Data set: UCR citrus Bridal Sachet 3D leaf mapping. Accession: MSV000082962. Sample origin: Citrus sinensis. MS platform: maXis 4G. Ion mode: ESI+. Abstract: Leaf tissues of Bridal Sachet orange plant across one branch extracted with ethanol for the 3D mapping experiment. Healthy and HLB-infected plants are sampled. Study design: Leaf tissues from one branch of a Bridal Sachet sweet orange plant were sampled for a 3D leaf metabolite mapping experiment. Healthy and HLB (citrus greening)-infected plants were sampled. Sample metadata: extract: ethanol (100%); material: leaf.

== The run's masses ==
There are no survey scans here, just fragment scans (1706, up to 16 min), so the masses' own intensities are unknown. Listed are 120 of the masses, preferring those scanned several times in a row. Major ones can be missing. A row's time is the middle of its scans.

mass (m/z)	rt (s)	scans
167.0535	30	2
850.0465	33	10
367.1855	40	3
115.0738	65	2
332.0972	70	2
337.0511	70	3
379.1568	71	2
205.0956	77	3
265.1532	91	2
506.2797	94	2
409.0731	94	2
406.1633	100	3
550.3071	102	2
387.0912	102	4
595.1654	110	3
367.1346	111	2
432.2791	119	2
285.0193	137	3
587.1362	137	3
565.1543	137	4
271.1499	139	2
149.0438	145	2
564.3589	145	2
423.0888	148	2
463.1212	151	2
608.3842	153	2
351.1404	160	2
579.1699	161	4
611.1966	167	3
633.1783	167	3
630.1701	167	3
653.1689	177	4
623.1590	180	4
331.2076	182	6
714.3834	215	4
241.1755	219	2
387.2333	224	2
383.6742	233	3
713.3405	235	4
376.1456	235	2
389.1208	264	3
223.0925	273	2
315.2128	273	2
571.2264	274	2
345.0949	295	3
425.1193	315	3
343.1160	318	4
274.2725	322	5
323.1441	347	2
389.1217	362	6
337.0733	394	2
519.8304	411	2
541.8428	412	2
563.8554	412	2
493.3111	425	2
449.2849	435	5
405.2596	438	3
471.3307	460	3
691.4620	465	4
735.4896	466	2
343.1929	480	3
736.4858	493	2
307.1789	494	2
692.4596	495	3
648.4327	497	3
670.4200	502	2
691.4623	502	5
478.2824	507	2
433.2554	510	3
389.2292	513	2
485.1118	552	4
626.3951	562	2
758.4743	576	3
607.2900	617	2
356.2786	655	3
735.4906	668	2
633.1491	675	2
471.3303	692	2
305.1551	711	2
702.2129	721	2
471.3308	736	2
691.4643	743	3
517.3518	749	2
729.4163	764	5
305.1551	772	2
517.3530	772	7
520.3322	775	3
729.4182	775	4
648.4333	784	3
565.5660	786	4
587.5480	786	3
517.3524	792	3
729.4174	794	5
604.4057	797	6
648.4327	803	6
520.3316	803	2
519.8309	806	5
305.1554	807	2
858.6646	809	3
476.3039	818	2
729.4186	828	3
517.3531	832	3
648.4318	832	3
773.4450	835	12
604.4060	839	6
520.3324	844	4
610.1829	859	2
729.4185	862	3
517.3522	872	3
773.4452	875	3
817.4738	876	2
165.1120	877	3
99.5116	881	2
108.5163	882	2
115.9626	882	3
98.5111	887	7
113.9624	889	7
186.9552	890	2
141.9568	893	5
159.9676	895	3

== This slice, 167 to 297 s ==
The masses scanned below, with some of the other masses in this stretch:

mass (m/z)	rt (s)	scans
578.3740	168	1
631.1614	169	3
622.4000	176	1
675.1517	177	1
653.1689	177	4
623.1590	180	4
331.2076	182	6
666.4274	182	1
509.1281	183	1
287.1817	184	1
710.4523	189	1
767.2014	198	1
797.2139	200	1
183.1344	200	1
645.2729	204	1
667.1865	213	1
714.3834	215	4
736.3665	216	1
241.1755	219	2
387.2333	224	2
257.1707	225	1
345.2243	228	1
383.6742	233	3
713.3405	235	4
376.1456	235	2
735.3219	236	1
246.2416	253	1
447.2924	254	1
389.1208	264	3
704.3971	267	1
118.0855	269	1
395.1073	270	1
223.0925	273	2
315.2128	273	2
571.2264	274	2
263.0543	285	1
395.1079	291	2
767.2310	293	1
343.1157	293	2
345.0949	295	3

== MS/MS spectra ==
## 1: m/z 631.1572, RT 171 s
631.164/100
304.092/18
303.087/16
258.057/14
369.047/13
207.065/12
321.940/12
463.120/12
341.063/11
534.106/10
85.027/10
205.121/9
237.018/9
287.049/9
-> Tentative composition C28H32NaO15+. A better scan would help confirm this. (p = 0.84)

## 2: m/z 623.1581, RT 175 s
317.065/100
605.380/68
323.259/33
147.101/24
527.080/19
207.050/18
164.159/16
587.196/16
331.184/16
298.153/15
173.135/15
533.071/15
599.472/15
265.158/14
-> The ion is C28H31O16+. A better scan would help confirm this.

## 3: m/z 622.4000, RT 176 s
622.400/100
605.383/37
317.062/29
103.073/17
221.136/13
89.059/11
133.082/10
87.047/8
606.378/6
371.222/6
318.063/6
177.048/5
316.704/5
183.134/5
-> Tentative composition C27H60NO14+. A better scan would help confirm this.

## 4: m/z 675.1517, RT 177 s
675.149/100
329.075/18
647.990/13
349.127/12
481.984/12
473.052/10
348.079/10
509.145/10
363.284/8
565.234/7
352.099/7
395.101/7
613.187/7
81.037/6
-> Tentative composition C29H32NaO17+.

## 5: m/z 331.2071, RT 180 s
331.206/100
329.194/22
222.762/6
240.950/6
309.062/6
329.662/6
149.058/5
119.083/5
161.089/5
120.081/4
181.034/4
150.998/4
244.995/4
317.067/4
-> Fragments with one fitting formula: 120.081 C8H10N+. Often a marker: 120.081 (phenylalanine immonium); isomers are possible.

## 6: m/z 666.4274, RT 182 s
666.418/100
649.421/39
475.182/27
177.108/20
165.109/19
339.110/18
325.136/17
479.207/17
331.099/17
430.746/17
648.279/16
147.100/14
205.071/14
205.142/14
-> Tentative composition C29H64NO15+. A better scan would help confirm this.

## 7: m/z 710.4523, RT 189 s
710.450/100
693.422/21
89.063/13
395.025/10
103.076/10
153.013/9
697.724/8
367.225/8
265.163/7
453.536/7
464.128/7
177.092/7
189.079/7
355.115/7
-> Precursor loses NH3 to 693.422. Tentative composition C31H68NO16+. A better scan would help confirm this.

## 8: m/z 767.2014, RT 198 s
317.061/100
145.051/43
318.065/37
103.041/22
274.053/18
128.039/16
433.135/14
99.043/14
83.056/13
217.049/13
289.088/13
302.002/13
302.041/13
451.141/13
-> Tentative composition C34H39O20+. (p = 0.59)

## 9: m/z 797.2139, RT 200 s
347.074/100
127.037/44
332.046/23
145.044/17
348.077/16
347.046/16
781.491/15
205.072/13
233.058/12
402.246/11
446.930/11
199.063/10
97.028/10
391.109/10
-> Tentative composition C35H41O21+. (p = 0.75)

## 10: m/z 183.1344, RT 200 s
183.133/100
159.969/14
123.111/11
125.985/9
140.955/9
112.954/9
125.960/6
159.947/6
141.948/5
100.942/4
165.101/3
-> Tentative composition C9H20NaO2+. This ion alone may not settle the call.

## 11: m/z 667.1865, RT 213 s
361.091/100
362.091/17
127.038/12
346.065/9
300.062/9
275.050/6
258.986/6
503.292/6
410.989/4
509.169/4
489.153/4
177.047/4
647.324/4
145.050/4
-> Likely formula C30H34O17 ([M+H]+, ion C30H35O17+). (p = 0.84). Class: Flavonoids.
Possible structures for C30H34O17 [M+H]+ (probability):
Sudachiin B, COc1cc(-c2cc(=O)c3c(O)c(OC)c(O)c(OC)c3o2)ccc1OC1OC(COC(=O)CC(C)(O)COC=O)C(O)C(O)C1O 0.08
Sudachiin C, COc1cc(-c2cc(=O)c3c(O)c(OC)c(OC4OC(COC(=O)CC(C)(O)COC=O)C(O)C(O)C4O)c(OC)c3o2)ccc1O 0.04
COc1cc(-c2cc(=O)c3c(O)c(OC)c(OC(=O)CC(C)(O)CC(=O)O)c(OC)c3o2)ccc1OC1OC(CO)C(O)C(O)C1O 0.04
COc1cc(-c2cc(=O)c3c(O)c(OC)c(OC4OC(COC(=O)CC(C)(O)CC(=O)O)C(O)C(O)C4O)c(OC)c3o2)ccc1O 0.03
something else 0.81

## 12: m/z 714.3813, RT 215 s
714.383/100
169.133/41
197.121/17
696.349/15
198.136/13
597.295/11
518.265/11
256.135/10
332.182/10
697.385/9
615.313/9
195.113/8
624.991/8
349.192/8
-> Tentative composition C35H52N7O9+. A better scan would help confirm this. (p = 0.79)

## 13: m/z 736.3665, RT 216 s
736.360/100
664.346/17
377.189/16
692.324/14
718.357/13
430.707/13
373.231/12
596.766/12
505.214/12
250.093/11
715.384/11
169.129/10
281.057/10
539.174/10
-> Precursor loses H2O to 718.357. Likely formula C35H51N7O9 ([M+Na]+, ion C35H51N7NaO9+). (p = 0.88) Class: Carboxylic acids and derivatives. This ion alone may not settle the call.

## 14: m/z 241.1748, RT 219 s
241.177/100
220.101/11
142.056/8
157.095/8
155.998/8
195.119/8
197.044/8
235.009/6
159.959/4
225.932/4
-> The ion is C12H26NaO3+. This ion alone may not settle the call.

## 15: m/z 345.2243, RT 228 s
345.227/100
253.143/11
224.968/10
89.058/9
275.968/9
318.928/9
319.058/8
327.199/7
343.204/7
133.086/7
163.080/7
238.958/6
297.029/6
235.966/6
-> The ion is C16H34NaO6+. This ion alone may not settle the call.

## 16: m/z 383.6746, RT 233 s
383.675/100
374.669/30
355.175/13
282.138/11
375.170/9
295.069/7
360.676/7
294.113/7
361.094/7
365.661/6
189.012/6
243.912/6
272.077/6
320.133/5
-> Precursor loses H2O to 365.661.

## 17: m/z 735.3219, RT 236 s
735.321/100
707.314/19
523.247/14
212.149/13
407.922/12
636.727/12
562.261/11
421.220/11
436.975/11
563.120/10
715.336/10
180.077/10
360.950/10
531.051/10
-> Tentative composition C37H44N8NaO7+. A better scan would help confirm this.

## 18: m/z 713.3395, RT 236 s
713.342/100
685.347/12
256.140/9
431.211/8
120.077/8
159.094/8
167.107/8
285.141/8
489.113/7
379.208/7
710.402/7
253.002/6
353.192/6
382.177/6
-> Precursor loses CO to 685.347. Likely formula C37H44N8O7 ([M+H]+, ion C37H45N8O7+). (p = 0.93). Class: Carboxylic acids and derivatives. A better scan would help confirm this.
Possible structures for C37H44N8O7 [M+H]+ (probability):
CC1NC(=O)CNC(=O)CNC(=O)C(Cc2ccccc2)NC(=O)C(Cc2c[nH]c3ccccc23)NC(=O)C2CCCN2C(=O)C2CCCN2C1=O (in silico) 0.19
something else 0.81

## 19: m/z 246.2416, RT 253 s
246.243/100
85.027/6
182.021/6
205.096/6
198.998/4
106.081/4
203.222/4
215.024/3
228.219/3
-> Tentative composition C14H32NO2+. A better scan would help confirm this.

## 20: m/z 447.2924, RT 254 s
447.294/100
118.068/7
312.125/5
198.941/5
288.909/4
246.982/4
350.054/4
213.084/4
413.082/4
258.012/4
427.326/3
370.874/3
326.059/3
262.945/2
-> Tentative composition C21H44NaO8+. This ion alone may not settle the call.

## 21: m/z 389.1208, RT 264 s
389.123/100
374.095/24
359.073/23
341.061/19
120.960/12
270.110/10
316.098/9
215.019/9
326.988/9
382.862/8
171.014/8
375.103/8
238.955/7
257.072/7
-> The ion is C20H21O8+. A better scan would help confirm this.

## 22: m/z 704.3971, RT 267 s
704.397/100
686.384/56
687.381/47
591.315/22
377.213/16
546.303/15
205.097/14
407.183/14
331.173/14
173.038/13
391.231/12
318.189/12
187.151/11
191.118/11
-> Precursor loses H2O to 686.384. Likely formula C34H53N7O9 ([M+H]+, ion C34H54N7O9+). (p = 0.83) Class: Carboxylic acids and derivatives. A better scan would help confirm this.

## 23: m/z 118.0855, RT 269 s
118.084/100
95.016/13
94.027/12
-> Tentative composition C5H12NO2+. A better scan would help confirm this.

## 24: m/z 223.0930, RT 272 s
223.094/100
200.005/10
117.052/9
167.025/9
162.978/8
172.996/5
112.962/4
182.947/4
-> Tentative composition C10H16NaO4+. This ion alone may not settle the call.

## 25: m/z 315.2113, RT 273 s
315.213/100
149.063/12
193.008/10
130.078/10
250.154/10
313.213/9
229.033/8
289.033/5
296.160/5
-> The ion is C15H32NaO5+. This ion alone may not settle the call.

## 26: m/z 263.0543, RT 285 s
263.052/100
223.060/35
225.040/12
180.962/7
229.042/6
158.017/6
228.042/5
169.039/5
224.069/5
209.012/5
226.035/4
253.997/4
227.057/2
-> Reads as siloxane background ion. A better scan would help confirm this. (p = 0.93)

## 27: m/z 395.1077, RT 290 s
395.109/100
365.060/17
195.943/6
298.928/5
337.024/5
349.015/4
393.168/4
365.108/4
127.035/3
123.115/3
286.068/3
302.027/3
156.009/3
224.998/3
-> The ion is C20H20NaO7+. A better scan would help confirm this.

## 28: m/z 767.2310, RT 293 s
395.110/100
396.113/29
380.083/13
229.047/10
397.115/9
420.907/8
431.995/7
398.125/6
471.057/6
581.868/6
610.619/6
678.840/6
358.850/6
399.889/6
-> The ion is C40H40NaO14+. A better scan would help confirm this. (p = 0.98)

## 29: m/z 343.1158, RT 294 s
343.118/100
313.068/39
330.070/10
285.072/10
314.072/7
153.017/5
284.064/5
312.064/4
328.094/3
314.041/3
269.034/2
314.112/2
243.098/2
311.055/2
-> Likely formula C19H18O6 ([M+H]+, ion C19H19O6+). A better scan would help confirm this. (p = 0.79).
Possible structures for C19H18O6 [M+H]+ (probability):
6-Demethoxytangeretin, COc1ccc(-c2cc(=O)c3c(OC)cc(OC)c(OC)c3o2)cc1 0.15
something else 0.85

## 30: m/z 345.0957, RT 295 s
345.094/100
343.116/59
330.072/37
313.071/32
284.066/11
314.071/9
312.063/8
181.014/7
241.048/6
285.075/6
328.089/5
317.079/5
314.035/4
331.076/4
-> Precursor loses CH4O to 313.071. The ion is C18H17O7+. (p = 1.00) Class: Flavonoids.

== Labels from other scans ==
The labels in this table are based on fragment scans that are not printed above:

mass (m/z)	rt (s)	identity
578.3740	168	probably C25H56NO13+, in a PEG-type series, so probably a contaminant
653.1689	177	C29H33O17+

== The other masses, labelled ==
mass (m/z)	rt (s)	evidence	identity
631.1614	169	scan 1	tentatively C28H32NaO15+
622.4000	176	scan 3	tentatively C27H60NO14+, in a PEG-type series, so probably a contaminant
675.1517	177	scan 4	tentatively C29H32NaO17+
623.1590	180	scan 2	probably C28H31O16+
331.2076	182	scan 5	unknown
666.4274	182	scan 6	tentatively C29H64NO15+, in a PEG-type series, so probably a contaminant
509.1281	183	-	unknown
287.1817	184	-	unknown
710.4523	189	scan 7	tentatively C31H68NO16+, in a PEG-type series, so probably a contaminant
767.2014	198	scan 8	tentatively C34H39O20+
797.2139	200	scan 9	tentatively C35H41O21+
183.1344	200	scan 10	tentatively C9H20NaO2+
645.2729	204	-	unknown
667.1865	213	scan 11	probably C30H34O17 [M+H]+
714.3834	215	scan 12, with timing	probably [M+H]+ of the molecule that gives 736.3665 (C35H51N7O9)
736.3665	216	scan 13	probably C35H51N7O9 [M+Na]+
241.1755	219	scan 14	probably C12H26NaO3+
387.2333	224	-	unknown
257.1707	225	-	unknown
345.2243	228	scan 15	probably C16H34NaO6+
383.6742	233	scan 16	unknown
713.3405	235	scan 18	probably C37H44N8O7 [M+H]+
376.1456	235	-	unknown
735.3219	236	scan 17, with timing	probably [M+Na]+ of the molecule that gives 713.3405 (C37H44N8O7)
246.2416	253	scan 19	tentatively C14H32NO2+
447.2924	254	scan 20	tentatively C21H44NaO8+
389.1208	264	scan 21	probably C20H21O8+
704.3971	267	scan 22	probably C34H53N7O9 [M+H]+
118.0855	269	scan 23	tentatively C5H12NO2+
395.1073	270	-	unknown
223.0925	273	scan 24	tentatively C10H16NaO4+
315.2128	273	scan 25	probably C15H32NaO5+
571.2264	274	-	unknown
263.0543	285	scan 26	probably a siloxane background ion
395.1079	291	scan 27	probably C20H20NaO7+
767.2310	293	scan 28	probably C40H40NaO14+
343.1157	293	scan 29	probably C19H18O6 [M+H]+
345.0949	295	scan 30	C18H17O7+

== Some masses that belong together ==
- At 216 s, 2 masses probably come from one molecule, C35H51N7O9: 736.3665 [M+Na]+ and 714.3834 [M+H]+.
- At 235 s, 2 masses probably come from one molecule, C37H44N8O7: 713.3405 [M+H]+ and 735.3219 [M+Na]+.